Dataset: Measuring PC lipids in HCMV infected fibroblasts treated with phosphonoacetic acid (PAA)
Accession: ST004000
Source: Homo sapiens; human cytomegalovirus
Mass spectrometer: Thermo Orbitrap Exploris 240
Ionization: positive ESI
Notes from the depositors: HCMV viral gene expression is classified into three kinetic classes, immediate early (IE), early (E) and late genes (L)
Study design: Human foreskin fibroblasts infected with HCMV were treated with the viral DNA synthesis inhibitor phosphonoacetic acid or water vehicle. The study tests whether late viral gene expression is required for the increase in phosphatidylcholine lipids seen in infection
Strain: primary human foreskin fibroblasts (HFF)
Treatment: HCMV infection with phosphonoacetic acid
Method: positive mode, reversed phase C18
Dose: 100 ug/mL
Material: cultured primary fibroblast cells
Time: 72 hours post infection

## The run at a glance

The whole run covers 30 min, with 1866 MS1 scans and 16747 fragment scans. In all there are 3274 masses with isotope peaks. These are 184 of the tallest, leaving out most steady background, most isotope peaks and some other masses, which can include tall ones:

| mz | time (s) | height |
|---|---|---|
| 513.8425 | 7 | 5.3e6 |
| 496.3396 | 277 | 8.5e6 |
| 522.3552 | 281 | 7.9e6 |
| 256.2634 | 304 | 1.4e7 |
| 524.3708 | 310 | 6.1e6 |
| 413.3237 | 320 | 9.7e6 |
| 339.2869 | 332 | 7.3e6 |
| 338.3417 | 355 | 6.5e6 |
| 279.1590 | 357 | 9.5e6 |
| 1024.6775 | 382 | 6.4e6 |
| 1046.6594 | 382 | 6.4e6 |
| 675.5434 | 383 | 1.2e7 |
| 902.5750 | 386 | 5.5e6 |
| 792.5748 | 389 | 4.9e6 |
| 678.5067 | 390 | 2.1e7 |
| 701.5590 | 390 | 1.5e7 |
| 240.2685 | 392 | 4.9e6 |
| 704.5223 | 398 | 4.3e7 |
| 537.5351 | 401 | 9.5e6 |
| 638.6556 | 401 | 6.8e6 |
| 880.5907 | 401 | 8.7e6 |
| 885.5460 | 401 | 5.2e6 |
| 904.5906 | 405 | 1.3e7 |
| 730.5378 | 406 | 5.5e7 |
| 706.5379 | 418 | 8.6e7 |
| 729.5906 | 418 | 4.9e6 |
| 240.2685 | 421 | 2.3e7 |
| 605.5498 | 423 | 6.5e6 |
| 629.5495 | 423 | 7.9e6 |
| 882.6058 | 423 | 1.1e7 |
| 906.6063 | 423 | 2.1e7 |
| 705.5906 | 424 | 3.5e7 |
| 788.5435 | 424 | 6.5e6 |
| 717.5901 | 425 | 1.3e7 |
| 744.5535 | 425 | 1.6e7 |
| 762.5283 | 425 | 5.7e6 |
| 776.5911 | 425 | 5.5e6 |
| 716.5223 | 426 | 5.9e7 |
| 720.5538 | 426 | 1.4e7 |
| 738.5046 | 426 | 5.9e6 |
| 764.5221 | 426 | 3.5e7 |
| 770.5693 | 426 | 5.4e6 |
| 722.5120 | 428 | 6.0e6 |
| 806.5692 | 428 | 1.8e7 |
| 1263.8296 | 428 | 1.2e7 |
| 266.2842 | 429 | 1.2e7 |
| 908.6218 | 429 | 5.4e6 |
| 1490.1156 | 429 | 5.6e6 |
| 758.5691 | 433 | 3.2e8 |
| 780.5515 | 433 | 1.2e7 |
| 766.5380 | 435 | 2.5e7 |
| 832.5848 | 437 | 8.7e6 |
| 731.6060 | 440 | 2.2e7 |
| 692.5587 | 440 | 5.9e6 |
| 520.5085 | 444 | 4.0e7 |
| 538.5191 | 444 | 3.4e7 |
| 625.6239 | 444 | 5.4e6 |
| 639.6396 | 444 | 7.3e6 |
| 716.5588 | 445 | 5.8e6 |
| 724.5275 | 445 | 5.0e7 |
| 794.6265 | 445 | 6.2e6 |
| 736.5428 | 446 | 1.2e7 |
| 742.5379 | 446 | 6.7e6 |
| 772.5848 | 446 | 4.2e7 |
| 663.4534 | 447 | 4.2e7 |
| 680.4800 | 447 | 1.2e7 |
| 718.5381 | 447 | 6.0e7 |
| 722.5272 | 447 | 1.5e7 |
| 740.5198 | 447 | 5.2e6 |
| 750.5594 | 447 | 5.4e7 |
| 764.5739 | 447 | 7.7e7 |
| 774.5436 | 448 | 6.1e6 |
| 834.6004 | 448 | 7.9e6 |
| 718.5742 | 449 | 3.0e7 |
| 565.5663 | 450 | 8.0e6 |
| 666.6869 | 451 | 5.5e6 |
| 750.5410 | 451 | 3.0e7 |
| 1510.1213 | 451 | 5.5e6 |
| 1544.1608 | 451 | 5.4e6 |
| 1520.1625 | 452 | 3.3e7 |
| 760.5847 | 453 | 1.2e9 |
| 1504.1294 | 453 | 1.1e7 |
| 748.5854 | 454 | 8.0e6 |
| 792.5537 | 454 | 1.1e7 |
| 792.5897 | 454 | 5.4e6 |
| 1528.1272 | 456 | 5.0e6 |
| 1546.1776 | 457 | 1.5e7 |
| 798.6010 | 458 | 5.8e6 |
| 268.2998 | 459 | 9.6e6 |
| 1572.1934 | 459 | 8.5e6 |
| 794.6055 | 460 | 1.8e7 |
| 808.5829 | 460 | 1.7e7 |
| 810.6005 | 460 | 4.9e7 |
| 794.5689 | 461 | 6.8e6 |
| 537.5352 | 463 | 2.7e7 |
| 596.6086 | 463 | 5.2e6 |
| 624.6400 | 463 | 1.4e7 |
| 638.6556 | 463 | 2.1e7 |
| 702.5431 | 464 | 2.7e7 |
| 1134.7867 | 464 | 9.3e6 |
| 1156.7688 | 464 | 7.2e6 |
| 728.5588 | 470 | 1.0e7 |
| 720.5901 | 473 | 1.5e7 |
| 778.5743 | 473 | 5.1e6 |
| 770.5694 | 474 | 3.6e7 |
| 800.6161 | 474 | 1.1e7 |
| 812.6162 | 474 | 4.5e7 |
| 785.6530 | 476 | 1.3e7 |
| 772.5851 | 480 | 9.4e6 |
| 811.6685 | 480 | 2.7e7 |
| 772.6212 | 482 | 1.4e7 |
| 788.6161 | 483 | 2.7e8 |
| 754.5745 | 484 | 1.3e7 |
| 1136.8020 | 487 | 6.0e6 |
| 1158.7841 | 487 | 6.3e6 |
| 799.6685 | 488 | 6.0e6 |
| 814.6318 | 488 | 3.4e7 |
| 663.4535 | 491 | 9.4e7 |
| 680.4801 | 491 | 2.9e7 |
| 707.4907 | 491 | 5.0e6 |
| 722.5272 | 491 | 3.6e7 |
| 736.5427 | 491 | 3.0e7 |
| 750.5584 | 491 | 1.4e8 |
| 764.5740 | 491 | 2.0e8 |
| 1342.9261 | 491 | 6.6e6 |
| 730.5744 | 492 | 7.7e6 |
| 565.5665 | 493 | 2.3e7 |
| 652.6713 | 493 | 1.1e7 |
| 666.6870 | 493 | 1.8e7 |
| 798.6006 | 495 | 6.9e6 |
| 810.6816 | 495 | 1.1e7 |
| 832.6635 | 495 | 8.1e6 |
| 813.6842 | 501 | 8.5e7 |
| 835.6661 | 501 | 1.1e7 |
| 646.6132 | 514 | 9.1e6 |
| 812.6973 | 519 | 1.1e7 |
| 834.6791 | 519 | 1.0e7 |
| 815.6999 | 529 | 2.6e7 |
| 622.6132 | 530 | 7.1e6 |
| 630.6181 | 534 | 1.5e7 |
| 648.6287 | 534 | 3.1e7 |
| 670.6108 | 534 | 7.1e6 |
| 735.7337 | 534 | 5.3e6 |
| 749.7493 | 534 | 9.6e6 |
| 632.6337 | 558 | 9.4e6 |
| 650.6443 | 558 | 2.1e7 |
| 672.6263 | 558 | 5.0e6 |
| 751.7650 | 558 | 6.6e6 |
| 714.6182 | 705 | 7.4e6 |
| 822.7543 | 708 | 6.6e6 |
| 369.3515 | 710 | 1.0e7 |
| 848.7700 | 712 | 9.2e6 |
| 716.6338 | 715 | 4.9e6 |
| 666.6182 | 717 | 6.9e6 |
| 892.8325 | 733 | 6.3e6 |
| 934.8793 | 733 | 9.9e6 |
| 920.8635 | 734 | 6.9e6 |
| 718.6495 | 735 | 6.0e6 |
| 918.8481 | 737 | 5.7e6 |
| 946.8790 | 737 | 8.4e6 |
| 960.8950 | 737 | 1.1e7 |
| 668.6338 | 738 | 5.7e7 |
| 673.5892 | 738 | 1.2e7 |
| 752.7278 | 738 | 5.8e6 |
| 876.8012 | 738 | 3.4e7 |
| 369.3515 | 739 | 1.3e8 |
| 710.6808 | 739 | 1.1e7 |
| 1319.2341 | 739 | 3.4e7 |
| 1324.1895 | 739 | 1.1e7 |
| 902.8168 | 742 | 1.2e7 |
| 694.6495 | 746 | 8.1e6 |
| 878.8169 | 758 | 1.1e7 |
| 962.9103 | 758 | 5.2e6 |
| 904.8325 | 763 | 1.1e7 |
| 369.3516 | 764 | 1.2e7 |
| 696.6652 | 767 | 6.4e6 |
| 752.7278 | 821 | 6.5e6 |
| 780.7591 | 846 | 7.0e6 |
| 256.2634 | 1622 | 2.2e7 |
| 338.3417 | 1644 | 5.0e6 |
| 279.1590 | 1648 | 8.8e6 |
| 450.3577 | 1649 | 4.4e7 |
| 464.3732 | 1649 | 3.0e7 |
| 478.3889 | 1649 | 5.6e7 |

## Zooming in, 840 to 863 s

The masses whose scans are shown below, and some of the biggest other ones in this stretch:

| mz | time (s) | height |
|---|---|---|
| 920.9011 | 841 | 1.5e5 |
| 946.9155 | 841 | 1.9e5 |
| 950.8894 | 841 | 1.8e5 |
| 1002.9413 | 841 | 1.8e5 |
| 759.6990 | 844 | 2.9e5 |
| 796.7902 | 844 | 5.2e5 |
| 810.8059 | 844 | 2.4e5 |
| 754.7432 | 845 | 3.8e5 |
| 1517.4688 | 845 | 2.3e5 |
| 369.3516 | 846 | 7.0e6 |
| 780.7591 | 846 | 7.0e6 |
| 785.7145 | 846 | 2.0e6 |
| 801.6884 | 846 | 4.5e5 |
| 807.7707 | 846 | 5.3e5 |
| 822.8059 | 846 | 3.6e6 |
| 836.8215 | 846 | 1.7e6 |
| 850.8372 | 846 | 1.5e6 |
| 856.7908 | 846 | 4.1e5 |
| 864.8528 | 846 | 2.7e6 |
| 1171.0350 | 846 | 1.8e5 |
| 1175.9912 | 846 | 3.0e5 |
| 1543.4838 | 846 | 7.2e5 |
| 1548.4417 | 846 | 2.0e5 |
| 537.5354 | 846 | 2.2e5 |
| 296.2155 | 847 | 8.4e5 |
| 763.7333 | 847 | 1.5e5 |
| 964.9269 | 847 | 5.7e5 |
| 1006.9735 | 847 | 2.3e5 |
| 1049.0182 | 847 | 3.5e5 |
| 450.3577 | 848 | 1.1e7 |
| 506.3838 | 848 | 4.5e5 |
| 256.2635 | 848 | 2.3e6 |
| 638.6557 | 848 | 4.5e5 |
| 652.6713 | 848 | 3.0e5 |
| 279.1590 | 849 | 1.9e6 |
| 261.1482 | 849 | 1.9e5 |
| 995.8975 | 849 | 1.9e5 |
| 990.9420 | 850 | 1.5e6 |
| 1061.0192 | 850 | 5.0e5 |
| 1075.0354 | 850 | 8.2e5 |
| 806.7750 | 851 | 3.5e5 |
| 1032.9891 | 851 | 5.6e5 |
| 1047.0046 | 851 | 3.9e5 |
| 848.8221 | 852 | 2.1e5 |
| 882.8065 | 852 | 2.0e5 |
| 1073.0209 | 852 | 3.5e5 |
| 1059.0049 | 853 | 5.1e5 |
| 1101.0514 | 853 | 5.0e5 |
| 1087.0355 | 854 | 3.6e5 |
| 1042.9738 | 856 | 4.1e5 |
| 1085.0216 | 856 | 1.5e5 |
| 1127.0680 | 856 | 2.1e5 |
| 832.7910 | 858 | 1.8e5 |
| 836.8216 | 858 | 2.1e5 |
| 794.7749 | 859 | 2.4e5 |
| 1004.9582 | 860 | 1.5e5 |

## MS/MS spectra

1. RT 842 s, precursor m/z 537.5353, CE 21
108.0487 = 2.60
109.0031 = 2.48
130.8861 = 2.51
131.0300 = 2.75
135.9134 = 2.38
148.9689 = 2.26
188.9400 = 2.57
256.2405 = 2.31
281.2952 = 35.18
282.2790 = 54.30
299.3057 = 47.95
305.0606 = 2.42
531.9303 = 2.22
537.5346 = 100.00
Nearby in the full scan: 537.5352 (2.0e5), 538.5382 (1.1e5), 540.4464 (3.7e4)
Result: [M+H]+ of C34H68N2O2; probably N-[2-(hexadecanoylamino)ethyl]hexadecanamide, CCCCCCCCCCCCCCCC(=O)NCCNC(=O)CCCCCCCCCCCCCCC or a near isomer. (p = 0.71). Likely class: Fatty Acyls.
Peaks:
m/z 281.2952 C18H37N2+
m/z 282.2790 C18H36NO+
m/z 299.3057 C18H39N2O+
m/z 537.5346 C34H69N2O2+ precursor

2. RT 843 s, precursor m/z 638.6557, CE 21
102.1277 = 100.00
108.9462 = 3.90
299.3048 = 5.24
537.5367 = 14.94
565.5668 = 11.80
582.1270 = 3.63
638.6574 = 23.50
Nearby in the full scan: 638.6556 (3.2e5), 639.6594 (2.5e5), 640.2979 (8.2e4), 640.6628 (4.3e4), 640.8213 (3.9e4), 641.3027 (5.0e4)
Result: Formula candidates: C40H84N3O2+, score 0.44.

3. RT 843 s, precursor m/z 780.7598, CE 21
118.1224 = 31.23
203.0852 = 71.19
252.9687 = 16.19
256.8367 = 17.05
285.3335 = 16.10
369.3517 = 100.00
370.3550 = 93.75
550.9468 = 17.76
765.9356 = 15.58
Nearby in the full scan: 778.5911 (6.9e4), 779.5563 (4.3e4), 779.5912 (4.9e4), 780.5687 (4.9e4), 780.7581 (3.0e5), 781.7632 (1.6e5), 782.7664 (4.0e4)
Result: Best ion formula, uncertain: C53H98NO2+.

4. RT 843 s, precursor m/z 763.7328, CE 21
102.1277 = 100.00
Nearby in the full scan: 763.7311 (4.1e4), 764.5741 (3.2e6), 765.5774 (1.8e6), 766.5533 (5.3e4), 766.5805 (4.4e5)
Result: Best ion formula, uncertain: C53H95O2+. Another ion of the same compound would help confirm this. Some main peaks are unassigned, so the spectrum may be mixed.

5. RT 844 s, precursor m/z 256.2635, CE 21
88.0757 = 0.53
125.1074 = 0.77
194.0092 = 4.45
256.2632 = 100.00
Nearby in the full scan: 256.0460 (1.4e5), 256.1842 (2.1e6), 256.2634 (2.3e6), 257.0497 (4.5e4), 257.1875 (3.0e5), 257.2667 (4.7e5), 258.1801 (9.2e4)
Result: Composition C16H34NO+; not identified further. Possibly formed in the source.

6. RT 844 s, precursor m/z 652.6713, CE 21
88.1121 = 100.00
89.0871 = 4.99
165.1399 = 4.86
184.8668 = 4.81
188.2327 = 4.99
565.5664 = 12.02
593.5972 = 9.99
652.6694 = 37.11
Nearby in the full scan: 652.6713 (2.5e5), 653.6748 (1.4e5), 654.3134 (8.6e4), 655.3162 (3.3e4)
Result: Formula candidates: C41H86N3O2+, score 0.40.

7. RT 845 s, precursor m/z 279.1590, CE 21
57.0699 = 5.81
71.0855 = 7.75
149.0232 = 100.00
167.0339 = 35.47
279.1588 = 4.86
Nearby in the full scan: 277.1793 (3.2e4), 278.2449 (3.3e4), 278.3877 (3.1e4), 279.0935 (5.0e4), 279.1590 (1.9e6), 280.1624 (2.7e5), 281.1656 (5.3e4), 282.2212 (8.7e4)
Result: [M+H]+ of C16H22O4; best candidate, uncertain: MEHP, CCCCC(CC)COC(=O)c1ccccc1C(=O)O. (p = 0.67). Likely class: Benzene and substituted derivatives.
Structure candidates for C16H22O4 [M+H]+, most likely first:
MEHP, CCCCC(CC)COC(=O)c1ccccc1C(=O)O (0.67)
Octyl hydrogen phthalate, CCCCCCCCOC(=O)c1ccccc1C(=O)O (0.04)
other (0.29)
Peaks:
m/z 57.0699 C4H9+
m/z 71.0855 C5H11+
m/z 149.0232 C8H5O3+ loss of C8H18O
m/z 167.0339 C8H7O4+ loss of C8H16
m/z 279.1588 C16H23O4+ precursor

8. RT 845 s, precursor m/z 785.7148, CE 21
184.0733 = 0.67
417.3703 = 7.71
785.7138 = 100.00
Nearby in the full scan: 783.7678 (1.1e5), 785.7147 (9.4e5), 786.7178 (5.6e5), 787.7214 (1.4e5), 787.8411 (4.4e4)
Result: Comes out with scan 3, and together they fit one molecule, C53H94O2, as [M+NH4]+ there and [M+Na]+ here. Probably CE 26:1, C53H94O2, as [M+Na]+. (p = 0.74).
Peaks:
m/z 417.3703 C26H50NaO2+
m/z 785.7138 C53H94NaO2+ precursor

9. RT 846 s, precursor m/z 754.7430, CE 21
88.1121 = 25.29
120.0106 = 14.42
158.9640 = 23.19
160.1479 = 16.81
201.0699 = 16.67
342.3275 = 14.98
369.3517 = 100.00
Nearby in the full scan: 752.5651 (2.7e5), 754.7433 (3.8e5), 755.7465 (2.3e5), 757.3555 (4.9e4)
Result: Best ion formula, uncertain: C51H96NO2+. (p = 0.82). Likely class: Steroids and steroid derivatives.
Peaks:
m/z 342.3275 C25H42+•
m/z 369.3517 C27H45+

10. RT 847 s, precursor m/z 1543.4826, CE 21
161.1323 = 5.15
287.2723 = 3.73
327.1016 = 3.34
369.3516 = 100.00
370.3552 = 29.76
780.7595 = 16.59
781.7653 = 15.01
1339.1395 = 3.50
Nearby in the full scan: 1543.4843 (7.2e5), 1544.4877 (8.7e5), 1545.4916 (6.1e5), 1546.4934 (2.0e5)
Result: Appears at about the same time as scan 3, and together they fit one molecule, C53H94O2, as [M+NH4]+ there and [2M+NH4]+ here. A weak lead: CE 26:1, C53H94O2, [2M+NH4]+. Another ion of the same compound would help confirm this. (p = 0.69).
Peaks:
m/z 161.1323 C12H17+
m/z 369.3516 C27H45+

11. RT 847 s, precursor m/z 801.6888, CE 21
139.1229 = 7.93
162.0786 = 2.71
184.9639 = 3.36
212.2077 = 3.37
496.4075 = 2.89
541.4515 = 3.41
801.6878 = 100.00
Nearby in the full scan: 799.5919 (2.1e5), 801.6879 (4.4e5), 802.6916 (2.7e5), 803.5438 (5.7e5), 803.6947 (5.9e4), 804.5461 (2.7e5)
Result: Appears at about the same time as scan 8, and together they fit one molecule, C53H94O2, as [M+Na]+ there and [M+K]+ here. So this ion is probably C53H94KO2+.

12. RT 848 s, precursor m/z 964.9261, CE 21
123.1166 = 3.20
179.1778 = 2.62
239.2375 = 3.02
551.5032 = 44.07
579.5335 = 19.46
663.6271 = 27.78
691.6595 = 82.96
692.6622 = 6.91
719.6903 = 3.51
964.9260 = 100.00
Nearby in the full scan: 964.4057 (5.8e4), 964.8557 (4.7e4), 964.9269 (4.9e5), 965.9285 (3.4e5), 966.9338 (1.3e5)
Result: Level 3: TG 58:0 | C61H118O6 | [M+NH4]+.
Peaks:
m/z 551.5032 C35H67O4+
m/z 579.5335 C37H71O4+
m/z 663.6271 C43H83O4+
m/z 691.6595 C45H87O4+
m/z 719.6903 C47H91O4+
m/z 964.9260 C61H122NO6+ precursor

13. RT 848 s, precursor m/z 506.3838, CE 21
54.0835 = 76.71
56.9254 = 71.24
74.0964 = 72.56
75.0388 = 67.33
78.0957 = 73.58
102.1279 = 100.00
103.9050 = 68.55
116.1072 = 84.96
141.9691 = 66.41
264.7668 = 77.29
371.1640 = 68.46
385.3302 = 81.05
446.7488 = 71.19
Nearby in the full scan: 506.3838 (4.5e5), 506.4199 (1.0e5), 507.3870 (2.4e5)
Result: Best ion formula, uncertain: C30H52NO5+. Some main peaks are unassigned, so the spectrum may be mixed.

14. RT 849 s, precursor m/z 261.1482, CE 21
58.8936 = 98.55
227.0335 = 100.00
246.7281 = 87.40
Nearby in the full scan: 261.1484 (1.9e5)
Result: Best ion formula, uncertain: C16H21O3+. Another ion of the same compound would help confirm this.

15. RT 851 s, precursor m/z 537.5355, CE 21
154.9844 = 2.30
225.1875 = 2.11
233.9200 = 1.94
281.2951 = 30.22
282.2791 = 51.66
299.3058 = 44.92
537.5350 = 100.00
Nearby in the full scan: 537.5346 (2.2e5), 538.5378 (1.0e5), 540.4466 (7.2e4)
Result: [M+H]+ of C34H68N2O2; probably N-[2-(hexadecanoylamino)ethyl]hexadecanamide, CCCCCCCCCCCCCCCC(=O)NCCNC(=O)CCCCCCCCCCCCCCC or a near isomer. (p = 0.72). Likely class: Fatty Acyls.
Peaks:
m/z 281.2951 C18H37N2+
m/z 282.2791 C18H36NO+
m/z 299.3058 C18H39N2O+
m/z 537.5350 C34H69N2O2+ precursor

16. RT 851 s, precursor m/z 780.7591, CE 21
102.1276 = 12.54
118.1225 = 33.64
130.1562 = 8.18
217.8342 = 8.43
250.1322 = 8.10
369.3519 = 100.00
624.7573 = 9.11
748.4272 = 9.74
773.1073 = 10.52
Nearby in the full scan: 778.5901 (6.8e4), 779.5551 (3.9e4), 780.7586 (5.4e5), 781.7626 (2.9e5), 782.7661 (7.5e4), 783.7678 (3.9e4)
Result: Comes out with scan 8, and together they fit one molecule, C53H94O2, as [M+Na]+ there and [M+NH4]+ here. So this ion is probably C53H98NO2+.
Peaks:
m/z 369.3519 C27H45+

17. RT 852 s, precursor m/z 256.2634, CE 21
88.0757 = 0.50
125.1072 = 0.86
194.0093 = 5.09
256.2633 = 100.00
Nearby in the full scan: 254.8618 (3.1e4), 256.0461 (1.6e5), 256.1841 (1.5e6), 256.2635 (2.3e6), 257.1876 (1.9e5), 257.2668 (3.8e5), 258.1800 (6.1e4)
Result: Composition C16H34NO+; not identified further. Possibly formed in the source.

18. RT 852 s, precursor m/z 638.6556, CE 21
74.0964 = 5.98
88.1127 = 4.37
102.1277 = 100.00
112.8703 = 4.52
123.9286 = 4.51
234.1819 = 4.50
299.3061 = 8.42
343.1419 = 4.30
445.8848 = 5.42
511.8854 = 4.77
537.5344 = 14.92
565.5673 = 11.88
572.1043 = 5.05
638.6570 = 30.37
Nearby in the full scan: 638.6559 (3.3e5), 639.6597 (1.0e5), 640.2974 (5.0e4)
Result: Formula candidates: C40H84N3O2+, score 0.56. If C40H84N3O2+: assigned product ions: 565.5673 C36H73N2O2+, 537.5344 C34H69N2O2+, 299.3061 C18H39N2O+, 102.1277 C6H16N+, 88.1127 C5H14N+, 74.0964 C4H12N+.

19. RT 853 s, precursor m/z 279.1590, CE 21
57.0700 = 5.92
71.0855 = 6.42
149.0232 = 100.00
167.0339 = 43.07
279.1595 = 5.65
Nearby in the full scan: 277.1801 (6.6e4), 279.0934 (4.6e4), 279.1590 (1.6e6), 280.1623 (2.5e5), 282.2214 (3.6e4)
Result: [M+H]+ of C16H22O4; best candidate, uncertain: MEHP, CCCCC(CC)COC(=O)c1ccccc1C(=O)O. (p = 0.67). Likely class: Benzene and substituted derivatives.
Structure candidates for C16H22O4 [M+H]+, most likely first:
MEHP, CCCCC(CC)COC(=O)c1ccccc1C(=O)O (0.67)
Octyl hydrogen phthalate, CCCCCCCCOC(=O)c1ccccc1C(=O)O (0.04)
other (0.29)
Peaks:
m/z 57.0700 C4H9+
m/z 71.0855 C5H11+
m/z 149.0232 C8H5O3+ loss of C8H18O
m/z 167.0339 C8H7O4+ loss of C8H16
m/z 279.1595 C16H23O4+ precursor

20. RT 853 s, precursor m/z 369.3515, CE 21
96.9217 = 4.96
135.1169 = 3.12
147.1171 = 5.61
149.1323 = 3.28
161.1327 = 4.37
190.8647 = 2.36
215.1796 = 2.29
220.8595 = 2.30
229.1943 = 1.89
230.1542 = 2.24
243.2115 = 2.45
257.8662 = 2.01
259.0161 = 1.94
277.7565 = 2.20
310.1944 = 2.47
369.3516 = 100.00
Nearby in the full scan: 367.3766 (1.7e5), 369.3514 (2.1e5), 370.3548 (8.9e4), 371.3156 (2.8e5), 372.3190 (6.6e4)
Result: Best ion formula, uncertain: C27H45+. (p = 0.77).
Peaks:
m/z 135.1169 C10H15+
m/z 147.1171 C11H15+
m/z 149.1323 C11H17+
m/z 161.1327 C12H17+
m/z 215.1796 C16H23+ loss of C11H22
m/z 229.1943 C17H25+ loss of C10H20
m/z 243.2115 C18H27+ loss of C9H18
m/z 369.3516 C27H45+ precursor

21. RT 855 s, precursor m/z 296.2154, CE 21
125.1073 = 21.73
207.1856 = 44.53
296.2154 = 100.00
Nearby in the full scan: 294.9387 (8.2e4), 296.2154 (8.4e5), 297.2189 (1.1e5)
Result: Best ion formula, uncertain: C16H30N3S+. (p = 0.52).
Peaks:
m/z 125.1073 C7H13N2+ loss of C9H17NS
m/z 207.1856 C13H23N2+ loss of C3H7NS
m/z 296.2154 C16H30N3S+ precursor

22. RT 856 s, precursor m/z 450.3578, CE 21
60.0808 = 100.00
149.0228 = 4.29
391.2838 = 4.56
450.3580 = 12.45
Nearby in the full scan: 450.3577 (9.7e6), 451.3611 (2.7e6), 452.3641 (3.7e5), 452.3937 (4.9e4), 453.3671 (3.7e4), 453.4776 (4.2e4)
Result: Composition C27H48NO4+; not identified further. (p = 0.97).
Peaks:
m/z 60.0808 C3H10N+
m/z 149.0228 C8H5O3+
m/z 391.2838 C24H39O4+ loss of C3H9N
m/z 450.3580 C27H48NO4+ precursor

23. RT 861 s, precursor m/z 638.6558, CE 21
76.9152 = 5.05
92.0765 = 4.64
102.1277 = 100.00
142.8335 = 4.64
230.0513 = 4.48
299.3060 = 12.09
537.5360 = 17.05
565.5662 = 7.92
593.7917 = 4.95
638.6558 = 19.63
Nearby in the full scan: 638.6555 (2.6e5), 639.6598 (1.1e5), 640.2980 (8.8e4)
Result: Formula candidates: C40H84N3O2+, score 0.53. If C40H84N3O2+: fragment formulas: 565.5662 C36H73N2O2+, 537.5360 C34H69N2O2+, 299.3060 C18H39N2O+, 102.1277 C6H16N+.

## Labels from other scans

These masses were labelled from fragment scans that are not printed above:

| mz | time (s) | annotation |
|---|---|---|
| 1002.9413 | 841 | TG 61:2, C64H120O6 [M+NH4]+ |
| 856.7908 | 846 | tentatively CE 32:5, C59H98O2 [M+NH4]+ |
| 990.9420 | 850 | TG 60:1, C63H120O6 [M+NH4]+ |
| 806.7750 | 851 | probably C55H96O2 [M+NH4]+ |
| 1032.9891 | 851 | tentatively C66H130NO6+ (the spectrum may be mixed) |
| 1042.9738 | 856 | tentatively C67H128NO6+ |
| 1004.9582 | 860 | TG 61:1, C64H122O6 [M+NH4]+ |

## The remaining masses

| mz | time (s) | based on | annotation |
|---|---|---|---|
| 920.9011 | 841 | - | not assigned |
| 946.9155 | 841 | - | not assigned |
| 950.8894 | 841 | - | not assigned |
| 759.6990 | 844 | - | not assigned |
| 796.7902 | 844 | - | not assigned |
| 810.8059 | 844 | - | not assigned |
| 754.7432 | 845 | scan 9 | tentatively C51H96NO2+ |
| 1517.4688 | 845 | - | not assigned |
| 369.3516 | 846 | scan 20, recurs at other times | tentatively C27H45+ (perhaps background, or a peak's tail) |
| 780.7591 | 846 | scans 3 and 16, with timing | probably [M+NH4]+ of the molecule that gives 785.7145 (likely CE 26:1) |
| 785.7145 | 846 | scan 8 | likely CE 26:1, C53H94O2 [M+Na]+ |
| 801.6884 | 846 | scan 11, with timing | probably [M+K]+ of the molecule that gives 785.7145 (likely CE 26:1) |
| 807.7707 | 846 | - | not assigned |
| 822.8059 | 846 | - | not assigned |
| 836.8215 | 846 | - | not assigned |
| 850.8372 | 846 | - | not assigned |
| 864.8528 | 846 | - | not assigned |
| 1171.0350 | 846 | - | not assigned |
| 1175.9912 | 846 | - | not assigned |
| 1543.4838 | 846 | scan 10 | tentatively CE 26:1, C53H94O2 [2M+NH4]+ |
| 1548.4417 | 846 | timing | probably [2M+Na]+ of the molecule that gives 785.7145 (likely CE 26:1) |
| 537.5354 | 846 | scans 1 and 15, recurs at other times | likely N-[2-(hexadecanoylamino)ethyl]hexadecanamide or an isomer, C34H68N2O2 [M+H]+, usually a lab contaminant (perhaps background, or a peak's tail) |
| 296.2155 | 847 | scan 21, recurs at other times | tentatively C16H30N3S+ (perhaps background, or a peak's tail) |
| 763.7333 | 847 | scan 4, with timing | probably [M+H]+ of the molecule that gives 785.7145 (likely CE 26:1) |
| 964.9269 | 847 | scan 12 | TG 58:0, C61H118O6 [M+NH4]+ |
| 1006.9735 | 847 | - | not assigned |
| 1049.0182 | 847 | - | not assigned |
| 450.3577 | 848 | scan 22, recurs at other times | C27H48NO4+ (perhaps background, or a peak's tail) |
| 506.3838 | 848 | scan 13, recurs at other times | tentatively C30H52NO5+ (the spectrum may be mixed) (perhaps background, or a peak's tail) |
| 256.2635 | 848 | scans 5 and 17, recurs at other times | probably C16H34NO+ (perhaps background, or a peak's tail) |
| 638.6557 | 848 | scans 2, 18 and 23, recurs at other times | not assigned (perhaps background, or a peak's tail) |
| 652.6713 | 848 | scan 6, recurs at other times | not assigned (perhaps background, or a peak's tail) |
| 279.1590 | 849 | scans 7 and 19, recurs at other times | tentatively MEHP, C16H22O4 [M+H]+, usually a lab contaminant (perhaps background, or a peak's tail) |
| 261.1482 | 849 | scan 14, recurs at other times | tentatively C16H21O3+ (perhaps background, or a peak's tail) |
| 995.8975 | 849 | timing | probably [M+Na]+ of the molecule that gives 990.9420 (TG 60:1) |
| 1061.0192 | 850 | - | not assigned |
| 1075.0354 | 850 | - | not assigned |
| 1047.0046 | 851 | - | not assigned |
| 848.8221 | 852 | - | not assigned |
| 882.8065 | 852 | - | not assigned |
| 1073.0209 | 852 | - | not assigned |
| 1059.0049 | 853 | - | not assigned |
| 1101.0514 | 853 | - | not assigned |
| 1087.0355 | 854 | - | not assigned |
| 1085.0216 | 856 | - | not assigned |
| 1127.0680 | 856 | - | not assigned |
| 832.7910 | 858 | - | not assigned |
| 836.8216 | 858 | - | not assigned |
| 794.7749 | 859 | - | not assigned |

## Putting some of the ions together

- At 846 s, 5 masses probably come from one molecule, likely CE 26:1 (C53H94O2): 785.7145 [M+Na]+, 763.7333 [M+H]+, 780.7591 [M+NH4]+, 801.6884 [M+K]+ and 1548.4417 [2M+Na]+.
- At 850 s, 2 masses probably come from one molecule, TG 60:1 (C63H120O6): 990.9420 [M+NH4]+ and 995.8975 [M+Na]+.